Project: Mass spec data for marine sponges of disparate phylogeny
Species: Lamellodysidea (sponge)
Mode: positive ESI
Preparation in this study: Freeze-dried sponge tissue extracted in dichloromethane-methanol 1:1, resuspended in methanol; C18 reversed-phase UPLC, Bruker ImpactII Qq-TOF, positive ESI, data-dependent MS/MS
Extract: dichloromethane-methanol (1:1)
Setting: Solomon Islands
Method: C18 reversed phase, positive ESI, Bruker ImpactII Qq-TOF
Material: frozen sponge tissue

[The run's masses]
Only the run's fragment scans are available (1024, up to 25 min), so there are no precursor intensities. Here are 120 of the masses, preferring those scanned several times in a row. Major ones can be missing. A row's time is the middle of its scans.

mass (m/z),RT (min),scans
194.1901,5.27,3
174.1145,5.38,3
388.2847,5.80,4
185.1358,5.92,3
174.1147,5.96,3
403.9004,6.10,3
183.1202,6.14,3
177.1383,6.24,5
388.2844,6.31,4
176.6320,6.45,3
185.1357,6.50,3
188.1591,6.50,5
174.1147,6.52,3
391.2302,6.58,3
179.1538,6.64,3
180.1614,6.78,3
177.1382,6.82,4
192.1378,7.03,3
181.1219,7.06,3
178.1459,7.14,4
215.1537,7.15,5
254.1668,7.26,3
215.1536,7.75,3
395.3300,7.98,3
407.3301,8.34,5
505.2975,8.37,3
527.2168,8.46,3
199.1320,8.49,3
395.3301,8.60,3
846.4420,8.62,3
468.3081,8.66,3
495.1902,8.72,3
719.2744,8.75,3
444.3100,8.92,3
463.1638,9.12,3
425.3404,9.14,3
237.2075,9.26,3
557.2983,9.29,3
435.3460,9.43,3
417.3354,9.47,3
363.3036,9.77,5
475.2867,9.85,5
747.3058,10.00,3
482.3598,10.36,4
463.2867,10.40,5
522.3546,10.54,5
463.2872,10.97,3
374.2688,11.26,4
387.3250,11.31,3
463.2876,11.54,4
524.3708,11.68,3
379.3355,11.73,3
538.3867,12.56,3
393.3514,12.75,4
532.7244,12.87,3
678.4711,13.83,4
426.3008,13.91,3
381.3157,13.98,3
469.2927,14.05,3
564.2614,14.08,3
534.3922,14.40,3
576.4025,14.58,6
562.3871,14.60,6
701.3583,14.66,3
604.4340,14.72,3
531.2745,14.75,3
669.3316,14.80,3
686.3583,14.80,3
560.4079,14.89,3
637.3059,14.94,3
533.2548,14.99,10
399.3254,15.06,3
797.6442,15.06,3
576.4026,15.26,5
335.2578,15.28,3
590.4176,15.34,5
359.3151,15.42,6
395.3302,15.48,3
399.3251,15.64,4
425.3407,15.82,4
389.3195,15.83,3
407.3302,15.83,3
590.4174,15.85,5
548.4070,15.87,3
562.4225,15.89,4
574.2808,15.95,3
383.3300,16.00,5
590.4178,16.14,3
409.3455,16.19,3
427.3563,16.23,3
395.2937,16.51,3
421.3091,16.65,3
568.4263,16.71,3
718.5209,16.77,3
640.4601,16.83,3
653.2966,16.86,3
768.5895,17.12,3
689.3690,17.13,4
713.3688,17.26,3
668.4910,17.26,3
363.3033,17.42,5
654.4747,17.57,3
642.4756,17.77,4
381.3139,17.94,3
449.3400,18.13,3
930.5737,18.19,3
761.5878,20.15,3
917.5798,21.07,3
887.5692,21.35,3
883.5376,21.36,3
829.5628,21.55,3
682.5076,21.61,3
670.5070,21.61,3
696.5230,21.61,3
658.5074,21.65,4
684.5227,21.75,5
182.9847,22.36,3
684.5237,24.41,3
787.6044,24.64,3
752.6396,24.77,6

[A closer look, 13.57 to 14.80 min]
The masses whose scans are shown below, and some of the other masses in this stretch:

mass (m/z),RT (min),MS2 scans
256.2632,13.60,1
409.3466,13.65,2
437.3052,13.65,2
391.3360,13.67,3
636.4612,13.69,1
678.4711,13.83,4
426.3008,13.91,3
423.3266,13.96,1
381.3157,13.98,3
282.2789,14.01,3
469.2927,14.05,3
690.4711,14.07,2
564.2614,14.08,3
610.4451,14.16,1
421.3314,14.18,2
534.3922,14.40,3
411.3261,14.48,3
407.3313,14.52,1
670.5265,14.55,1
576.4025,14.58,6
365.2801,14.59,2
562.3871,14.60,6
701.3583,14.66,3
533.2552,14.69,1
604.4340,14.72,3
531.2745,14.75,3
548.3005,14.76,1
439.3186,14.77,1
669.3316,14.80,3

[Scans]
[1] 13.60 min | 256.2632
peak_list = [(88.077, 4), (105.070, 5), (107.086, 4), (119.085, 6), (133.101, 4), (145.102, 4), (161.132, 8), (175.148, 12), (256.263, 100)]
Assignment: Best ion formula, uncertain: C16H34NO+.

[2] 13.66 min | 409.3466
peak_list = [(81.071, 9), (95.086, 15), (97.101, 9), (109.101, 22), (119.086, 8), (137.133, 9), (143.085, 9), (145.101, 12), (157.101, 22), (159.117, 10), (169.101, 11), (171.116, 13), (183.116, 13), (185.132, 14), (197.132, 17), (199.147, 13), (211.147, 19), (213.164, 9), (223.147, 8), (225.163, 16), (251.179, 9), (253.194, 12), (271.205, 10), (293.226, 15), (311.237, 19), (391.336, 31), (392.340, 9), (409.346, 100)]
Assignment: Best ion formula, uncertain: C29H45O+. Estimated probability 0.81. Class: Steroids and steroid derivatives.
Peak formulas, by exact mass: m/z 409.346 precursor; m/z 391.336 C29H43+ (H2O lost); m/z 311.237 C22H31O+ (C7H14 lost); m/z 293.226 C22H29+; m/z 271.205 C19H27O+; m/z 253.194 C19H25+; m/z 251.179 C19H23+; m/z 225.163 C17H21+; m/z 223.147 C17H19+; m/z 213.164 C16H21+; m/z 211.147 C16H19+; m/z 199.147 C15H19+; m/z 197.132 C15H17+; m/z 185.132 C14H17+; m/z 183.116 C14H15+; m/z 171.116 C13H15+; m/z 169.101 C13H13+; m/z 159.117 C12H15+; m/z 157.101 C12H13+; m/z 145.101 C11H13+; m/z 143.085 C11H11+; m/z 137.133 C10H17+; m/z 119.086 C9H11+; m/z 109.101 C8H13+; m/z 97.101 C7H13+; m/z 95.086 C7H11+; m/z 81.071 C6H9+

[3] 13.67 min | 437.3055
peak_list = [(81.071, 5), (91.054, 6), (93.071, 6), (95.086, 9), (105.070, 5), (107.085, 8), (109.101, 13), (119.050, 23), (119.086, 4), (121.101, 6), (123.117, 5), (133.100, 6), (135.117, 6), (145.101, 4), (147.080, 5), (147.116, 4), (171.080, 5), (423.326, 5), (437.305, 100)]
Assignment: Best ion formula, uncertain: C29H41O3+. Estimated probability 0.78.
Peak formulas, by exact mass: m/z 437.305 precursor; m/z 171.080 C12H11O+; m/z 147.116 C11H15+; m/z 147.080 C10H11O+; m/z 145.101 C11H13+; m/z 135.117 C10H15+; m/z 133.100 C10H13+; m/z 123.117 C9H15+; m/z 121.101 C9H13+; m/z 119.086 C9H11+; m/z 119.050 C8H7O+; m/z 109.101 C8H13+; m/z 107.085 C8H11+; m/z 105.070 C8H9+; m/z 95.086 C7H11+; m/z 93.071 C7H9+; m/z 91.054 C7H7+; m/z 81.071 C6H9+

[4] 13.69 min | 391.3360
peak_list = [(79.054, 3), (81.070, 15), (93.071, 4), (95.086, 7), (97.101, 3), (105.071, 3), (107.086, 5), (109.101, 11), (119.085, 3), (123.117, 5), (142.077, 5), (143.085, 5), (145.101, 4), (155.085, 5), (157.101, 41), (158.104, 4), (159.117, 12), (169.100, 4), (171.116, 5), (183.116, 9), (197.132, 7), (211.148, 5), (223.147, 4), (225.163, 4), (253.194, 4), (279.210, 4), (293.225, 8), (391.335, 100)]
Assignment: Best ion formula, uncertain: C29H43+. Estimated probability 0.76. Class: Steroids and steroid derivatives.
Peak formulas, by exact mass: m/z 391.335 precursor; m/z 293.225 C22H29+ (C7H14 lost); m/z 279.210 C21H27+; m/z 253.194 C19H25+; m/z 225.163 C17H21+; m/z 211.148 C16H19+; m/z 197.132 C15H17+; m/z 183.116 C14H15+; m/z 171.116 C13H15+; m/z 169.100 C13H13+; m/z 159.117 C12H15+; m/z 157.101 C12H13+; m/z 155.085 C12H11+; m/z 145.101 C11H13+; m/z 143.085 C11H11+; m/z 142.077 C11H10+•; m/z 123.117 C9H15+; m/z 119.085 C9H11+; m/z 109.101 C8H13+; m/z 107.086 C8H11+; m/z 105.071 C8H9+; m/z 97.101 C7H13+; m/z 95.086 C7H11+; m/z 93.071 C7H9+; m/z 81.070 C6H9+; m/z 79.054 C6H7+

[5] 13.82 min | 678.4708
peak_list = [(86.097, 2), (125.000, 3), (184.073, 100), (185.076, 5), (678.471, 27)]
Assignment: Composition C35H69NO9P+; not identified further. Estimated probability 0.98. Class: Glycerophospholipids.
Peak formulas, by exact mass: m/z 678.471 precursor; m/z 184.073 C5H15NO4P+

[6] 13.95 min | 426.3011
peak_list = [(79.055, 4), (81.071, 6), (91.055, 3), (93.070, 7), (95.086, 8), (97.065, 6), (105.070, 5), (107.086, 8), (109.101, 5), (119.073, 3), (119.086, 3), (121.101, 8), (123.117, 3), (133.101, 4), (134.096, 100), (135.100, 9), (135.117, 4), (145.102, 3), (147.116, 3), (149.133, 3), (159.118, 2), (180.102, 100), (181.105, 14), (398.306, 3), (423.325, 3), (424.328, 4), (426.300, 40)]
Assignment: Likely formula C27H39NO3 ([M+H]+, ion C27H40NO3+). Estimated probability 0.90.
Peak formulas, by exact mass: m/z 426.300 precursor; m/z 180.102 C10H14NO2+; m/z 135.117 C10H15+; m/z 134.096 C9H12N+; m/z 133.101 C10H13+; m/z 121.101 C9H13+; m/z 109.101 C8H13+; m/z 107.086 C8H11+; m/z 105.070 C8H9+; m/z 97.065 C6H9O+; m/z 95.086 C7H11+; m/z 93.070 C7H9+; m/z 81.071 C6H9+
Ranked candidates for C27H39NO3 [M+H]+: Spongidepsin, C#CCCCC1CC(C)CCC(C)CC(C)C(=O)N(C)C(Cc2ccccc2)C(=O)O1 (0.44); other (0.56)

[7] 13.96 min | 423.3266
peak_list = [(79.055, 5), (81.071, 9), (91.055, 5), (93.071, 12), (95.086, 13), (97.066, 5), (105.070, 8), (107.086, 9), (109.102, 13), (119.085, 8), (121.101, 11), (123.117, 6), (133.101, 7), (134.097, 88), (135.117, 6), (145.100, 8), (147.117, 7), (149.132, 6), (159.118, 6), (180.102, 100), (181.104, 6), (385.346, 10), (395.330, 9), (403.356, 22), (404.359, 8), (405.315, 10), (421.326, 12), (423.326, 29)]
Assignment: Best ion formula, uncertain: C29H43O2+. The call may need more than this one scan. Some main peaks are unassigned, so the spectrum may be mixed.

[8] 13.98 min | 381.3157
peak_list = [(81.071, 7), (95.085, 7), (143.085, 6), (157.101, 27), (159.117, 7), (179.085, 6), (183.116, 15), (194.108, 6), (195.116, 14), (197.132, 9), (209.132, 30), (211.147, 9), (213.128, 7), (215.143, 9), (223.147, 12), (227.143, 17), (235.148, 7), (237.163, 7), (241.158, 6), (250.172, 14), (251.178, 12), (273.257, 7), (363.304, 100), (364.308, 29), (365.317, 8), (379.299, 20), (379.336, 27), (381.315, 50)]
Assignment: Best ion formula, uncertain: C27H41O+. Estimated probability 0.82.
Peak formulas, by exact mass: m/z 381.315 precursor; m/z 363.304 C27H39+ (H2O lost); m/z 273.257 C20H33+; m/z 251.178 C19H23+; m/z 250.172 C19H22+•; m/z 241.158 C17H21O+; m/z 237.163 C18H21+; m/z 227.143 C16H19O+; m/z 223.147 C17H19+; m/z 215.143 C15H19O+; m/z 213.128 C15H17O+; m/z 211.147 C16H19+; m/z 209.132 C16H17+; m/z 197.132 C15H17+; m/z 195.116 C15H15+; m/z 183.116 C14H15+; m/z 179.085 C14H11+; m/z 159.117 C12H15+; m/z 157.101 C12H13+; m/z 143.085 C11H11+; m/z 95.085 C7H11+; m/z 81.071 C6H9+

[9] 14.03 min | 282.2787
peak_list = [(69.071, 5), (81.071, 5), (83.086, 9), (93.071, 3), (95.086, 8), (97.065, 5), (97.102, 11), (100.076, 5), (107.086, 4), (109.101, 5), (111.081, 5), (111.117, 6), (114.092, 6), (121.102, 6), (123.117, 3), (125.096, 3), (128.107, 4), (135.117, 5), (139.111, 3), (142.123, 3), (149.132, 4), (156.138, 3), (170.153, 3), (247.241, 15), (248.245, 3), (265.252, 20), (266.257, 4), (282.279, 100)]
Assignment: Composition C18H36NO+; not identified further. Estimated probability 1.00. Class: Fatty Acyls.
Peak formulas, by exact mass: m/z 282.279 precursor; m/z 265.252 C18H33O+ (NH3 lost); m/z 247.241 C18H31+ (H2O + NH3 lost); m/z 170.153 C10H20NO+; m/z 156.138 C9H18NO+; m/z 149.132 C11H17+; m/z 142.123 C8H16NO+; m/z 139.111 C9H15O+; m/z 135.117 C10H15+; m/z 128.107 C7H14NO+; m/z 125.096 C8H13O+; m/z 123.117 C9H15+; m/z 121.102 C9H13+; m/z 114.092 C6H12NO+; m/z 111.117 C8H15+; m/z 111.081 C7H11O+; m/z 109.101 C8H13+; m/z 107.086 C8H11+; m/z 100.076 C5H10NO+; m/z 97.102 C7H13+; m/z 97.065 C6H9O+; m/z 95.086 C7H11+; m/z 93.071 C7H9+; m/z 83.086 C6H11+; m/z 81.071 C6H9+

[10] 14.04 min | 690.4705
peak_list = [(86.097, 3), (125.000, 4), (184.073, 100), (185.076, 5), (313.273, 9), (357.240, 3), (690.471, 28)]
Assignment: A weak lead: PC 28:2;O, C36H68NO9P, [M+H]+. Estimated probability 0.76.
Peak formulas, by exact mass: m/z 690.471 precursor; m/z 313.273 C19H37O3+; m/z 184.073 C5H15NO4P+

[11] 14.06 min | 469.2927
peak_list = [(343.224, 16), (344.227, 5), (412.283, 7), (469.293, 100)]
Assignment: Likely formula C27H42O5 ([M+Na]+, ion C27H42NaO5+). A better scan would help confirm this. Estimated probability 0.75.
Peak formulas, by exact mass: m/z 469.293 precursor; m/z 343.224 C20H32NaO3+

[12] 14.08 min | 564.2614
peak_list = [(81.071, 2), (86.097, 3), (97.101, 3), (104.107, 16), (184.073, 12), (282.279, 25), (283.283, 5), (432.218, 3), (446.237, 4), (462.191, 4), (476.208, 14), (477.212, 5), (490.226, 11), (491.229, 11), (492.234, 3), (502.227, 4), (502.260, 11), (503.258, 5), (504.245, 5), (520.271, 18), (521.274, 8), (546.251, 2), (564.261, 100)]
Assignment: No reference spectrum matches. Formula: undetermined. Mass differences fit CO2 to 520.271, C5H8O4 to 432.218. Fragments with one fitting formula: 104.107 C5H14NO+, 97.101 C7H13+, 86.097 C5H12N+. Often a marker: 104.107 (choline); isomers are possible.

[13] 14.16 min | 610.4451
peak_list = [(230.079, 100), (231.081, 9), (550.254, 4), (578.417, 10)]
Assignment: Best ion formula, uncertain: C31H65NO8P+. Estimated probability 0.68.
Peak formulas, by exact mass: m/z 578.417 C30H61NO7P+ (CH4O lost); m/z 230.079 C6H17NO6P+

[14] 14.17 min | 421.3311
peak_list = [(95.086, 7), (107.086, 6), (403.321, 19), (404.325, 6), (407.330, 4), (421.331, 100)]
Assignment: Composition C26H45O4+; not identified further. Estimated probability 0.90.
Peak formulas, by exact mass: m/z 421.331 precursor; m/z 403.321 C26H43O3+ (H2O lost); m/z 107.086 C8H11+; m/z 95.086 C7H11+
Ranked candidates for C26H44O4 [M+H]+: Surinone C, CCCCCC=CCCCCCCCCCCCCC(=O)C1=C(O)C(O)CCC1=O (0.12); CC(C)=CCC1C(O)C(C(=O)CC(C)C)C(=O)C(CC=C(C)C)(CCC(C)C)C1O (0.05); other (0.83)

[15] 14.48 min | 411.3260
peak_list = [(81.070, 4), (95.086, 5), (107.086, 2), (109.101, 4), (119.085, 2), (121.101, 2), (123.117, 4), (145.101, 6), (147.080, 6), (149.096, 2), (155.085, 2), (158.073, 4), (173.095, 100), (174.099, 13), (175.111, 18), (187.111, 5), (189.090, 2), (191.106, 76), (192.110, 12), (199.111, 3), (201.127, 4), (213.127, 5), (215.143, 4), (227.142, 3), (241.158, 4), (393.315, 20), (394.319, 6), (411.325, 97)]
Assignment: Likely formula C28H42O2 ([M+H]+, ion C28H43O2+). Estimated probability 0.96. Class: Steroids and steroid derivatives.
Peak formulas, by exact mass: m/z 411.325 precursor; m/z 393.315 C28H41O+ (H2O lost); m/z 241.158 C17H21O+; m/z 213.127 C15H17O+; m/z 191.106 C12H15O2+; m/z 187.111 C13H15O+; m/z 175.111 C12H15O+; m/z 173.095 C12H13O+; m/z 147.080 C10H11O+; m/z 145.101 C11H13+; m/z 109.101 C8H13+; m/z 95.086 C7H11+
Ranked candidates: C=C(CCC(C)C1CCC2C3=C(CCC21C)C1(C)CCC(O)CC1=CC3=O)C(C)C as [M+H]+ (in silico) (0.18); Ergosterol peroxide, CC(C)C(C)C=CC(C)C1CCC2C1(C)CCC1C23C=CC2(CC(O)CCC12C)OO3 as [M+H-H2O]+ (0.13); other (0.69)

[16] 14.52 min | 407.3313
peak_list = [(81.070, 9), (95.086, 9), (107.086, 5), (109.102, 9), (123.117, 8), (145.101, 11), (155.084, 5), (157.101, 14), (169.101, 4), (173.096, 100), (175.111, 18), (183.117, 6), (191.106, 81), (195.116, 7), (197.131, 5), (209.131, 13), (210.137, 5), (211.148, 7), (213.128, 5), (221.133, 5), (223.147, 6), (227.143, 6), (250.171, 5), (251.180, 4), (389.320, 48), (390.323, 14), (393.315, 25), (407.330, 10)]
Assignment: Best ion formula, uncertain: C29H43O+. Estimated probability 0.69.
Peak formulas, by exact mass: m/z 407.330 precursor; m/z 393.315 C28H41O+ (CH2 lost); m/z 389.320 C29H41+ (H2O lost); m/z 251.180 C19H23+; m/z 227.143 C16H19O+; m/z 223.147 C17H19+; m/z 221.133 C17H17+; m/z 213.128 C15H17O+; m/z 211.148 C16H19+; m/z 209.131 C16H17+; m/z 195.116 C15H15+; m/z 183.117 C14H15+; m/z 175.111 C12H15O+; m/z 173.096 C12H13O+; m/z 169.101 C13H13+; m/z 157.101 C12H13+; m/z 145.101 C11H13+; m/z 123.117 C9H15+; m/z 109.102 C8H13+; m/z 107.086 C8H11+; m/z 95.086 C7H11+; m/z 81.070 C6H9+

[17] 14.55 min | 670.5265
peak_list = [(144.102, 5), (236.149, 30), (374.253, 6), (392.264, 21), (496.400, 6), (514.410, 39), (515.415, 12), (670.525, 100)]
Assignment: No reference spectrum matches. Ranked ion formulas (unconfirmed): C38H72NO8+ 0.55. Top candidate: [M+H]+ of C38H71NO8. Under C38H72NO8+: assigned ions: 514.410 C29H56NO6+, 496.400 C29H54NO5+, 392.264 C19H38NO7+, 374.253 C19H36NO6+, 236.149 C10H22NO5+, 144.102 C7H14NO2+.

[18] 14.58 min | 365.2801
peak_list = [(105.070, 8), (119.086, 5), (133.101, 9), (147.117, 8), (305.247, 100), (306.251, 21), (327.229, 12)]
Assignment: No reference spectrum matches. Formula: undetermined. Fragments with one fitting formula: 147.117 C11H15+, 133.101 C10H13+, 119.086 C9H11+, 105.070 C8H9+.

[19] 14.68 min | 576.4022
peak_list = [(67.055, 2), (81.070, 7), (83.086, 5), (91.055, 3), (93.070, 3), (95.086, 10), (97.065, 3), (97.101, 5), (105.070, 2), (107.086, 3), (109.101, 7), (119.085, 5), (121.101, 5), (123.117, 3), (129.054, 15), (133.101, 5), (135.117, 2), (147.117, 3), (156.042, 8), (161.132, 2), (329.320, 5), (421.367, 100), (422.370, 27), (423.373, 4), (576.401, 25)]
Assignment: Best ion formula, uncertain: C30H59NO7P+. Estimated probability 0.61.
Peak formulas, by exact mass: m/z 576.401 precursor; m/z 421.367 C27H49O3+; m/z 329.320 C24H41+; m/z 156.042 C3H11NO4P+; m/z 133.101 C10H13+; m/z 129.054 C6H9O3+; m/z 121.101 C9H13+; m/z 119.085 C9H11+; m/z 109.101 C8H13+; m/z 97.101 C7H13+; m/z 95.086 C7H11+; m/z 83.086 C6H11+; m/z 81.070 C6H9+

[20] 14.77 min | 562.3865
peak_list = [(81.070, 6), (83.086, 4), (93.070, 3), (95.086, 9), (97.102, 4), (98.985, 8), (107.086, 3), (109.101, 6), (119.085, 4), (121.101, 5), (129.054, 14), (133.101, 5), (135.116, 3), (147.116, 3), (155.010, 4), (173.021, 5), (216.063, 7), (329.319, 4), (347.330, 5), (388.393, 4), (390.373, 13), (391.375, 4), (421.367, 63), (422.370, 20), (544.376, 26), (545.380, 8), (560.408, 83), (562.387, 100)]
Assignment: LPE 24:2, C29H56NO7P, [M+H]+; lysophosphatidylethanolamine by its class-specific fragments.
Peak formulas, by exact mass: m/z 562.387 precursor; m/z 544.376 C29H55NO6P+ (H2O lost); m/z 421.367 C27H49O3+; m/z 390.373 C26H48NO+; m/z 388.393 C27H50N+; m/z 347.330 C24H43O+; m/z 329.319 C24H41+; m/z 216.063 C5H15NO6P+; m/z 173.021 C3H10O6P+; m/z 155.010 C3H8O5P+; m/z 147.116 C11H15+; m/z 133.101 C10H13+; m/z 129.054 C6H9O3+; m/z 121.101 C9H13+; m/z 119.085 C9H11+; m/z 109.101 C8H13+; m/z 98.985 H4O4P+; m/z 97.102 C7H13+; m/z 95.086 C7H11+; m/z 83.086 C6H11+; m/z 81.070 C6H9+

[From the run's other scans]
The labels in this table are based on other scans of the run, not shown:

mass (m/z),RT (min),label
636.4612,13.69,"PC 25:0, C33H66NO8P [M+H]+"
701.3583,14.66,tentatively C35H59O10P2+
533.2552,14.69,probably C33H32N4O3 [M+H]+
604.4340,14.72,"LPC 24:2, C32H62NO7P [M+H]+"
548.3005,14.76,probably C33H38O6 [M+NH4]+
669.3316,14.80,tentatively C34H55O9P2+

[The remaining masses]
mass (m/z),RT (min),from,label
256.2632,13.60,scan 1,tentatively C16H34NO+
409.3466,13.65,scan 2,tentatively C29H45O+
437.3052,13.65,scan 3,tentatively C29H41O3+
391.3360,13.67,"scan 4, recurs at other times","tentatively C29H43+ (perhaps background, or a peak's tail)"
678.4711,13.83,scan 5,C35H69NO9P+
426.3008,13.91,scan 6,probably C27H39NO3 [M+H]+
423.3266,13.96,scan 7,tentatively C29H43O2+ (the spectrum may be mixed)
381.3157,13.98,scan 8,tentatively C27H41O+
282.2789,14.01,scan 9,C18H36NO+
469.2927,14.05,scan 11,probably C27H42O5 [M+Na]+
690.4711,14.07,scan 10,"tentatively PC 28:2;O, C36H68NO9P [M+H]+"
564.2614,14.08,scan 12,unknown
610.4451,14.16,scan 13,tentatively C31H65NO8P+
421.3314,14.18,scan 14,C26H45O4+
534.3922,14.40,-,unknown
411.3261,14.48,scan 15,probably C28H42O2 [M+H]+
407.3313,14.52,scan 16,tentatively C29H43O+
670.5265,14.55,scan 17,unknown
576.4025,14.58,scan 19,tentatively C30H59NO7P+
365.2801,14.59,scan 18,unknown
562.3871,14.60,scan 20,"LPE 24:2, C29H56NO7P [M+H]+"
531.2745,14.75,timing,probably [M+H]+ of the molecule that gives 548.3005 (C33H38O6)
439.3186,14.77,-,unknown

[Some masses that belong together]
- At 14.76 min, 2 masses probably come from one molecule, C33H38O6: 548.3005 [M+NH4]+ and 531.2745 [M+H]+.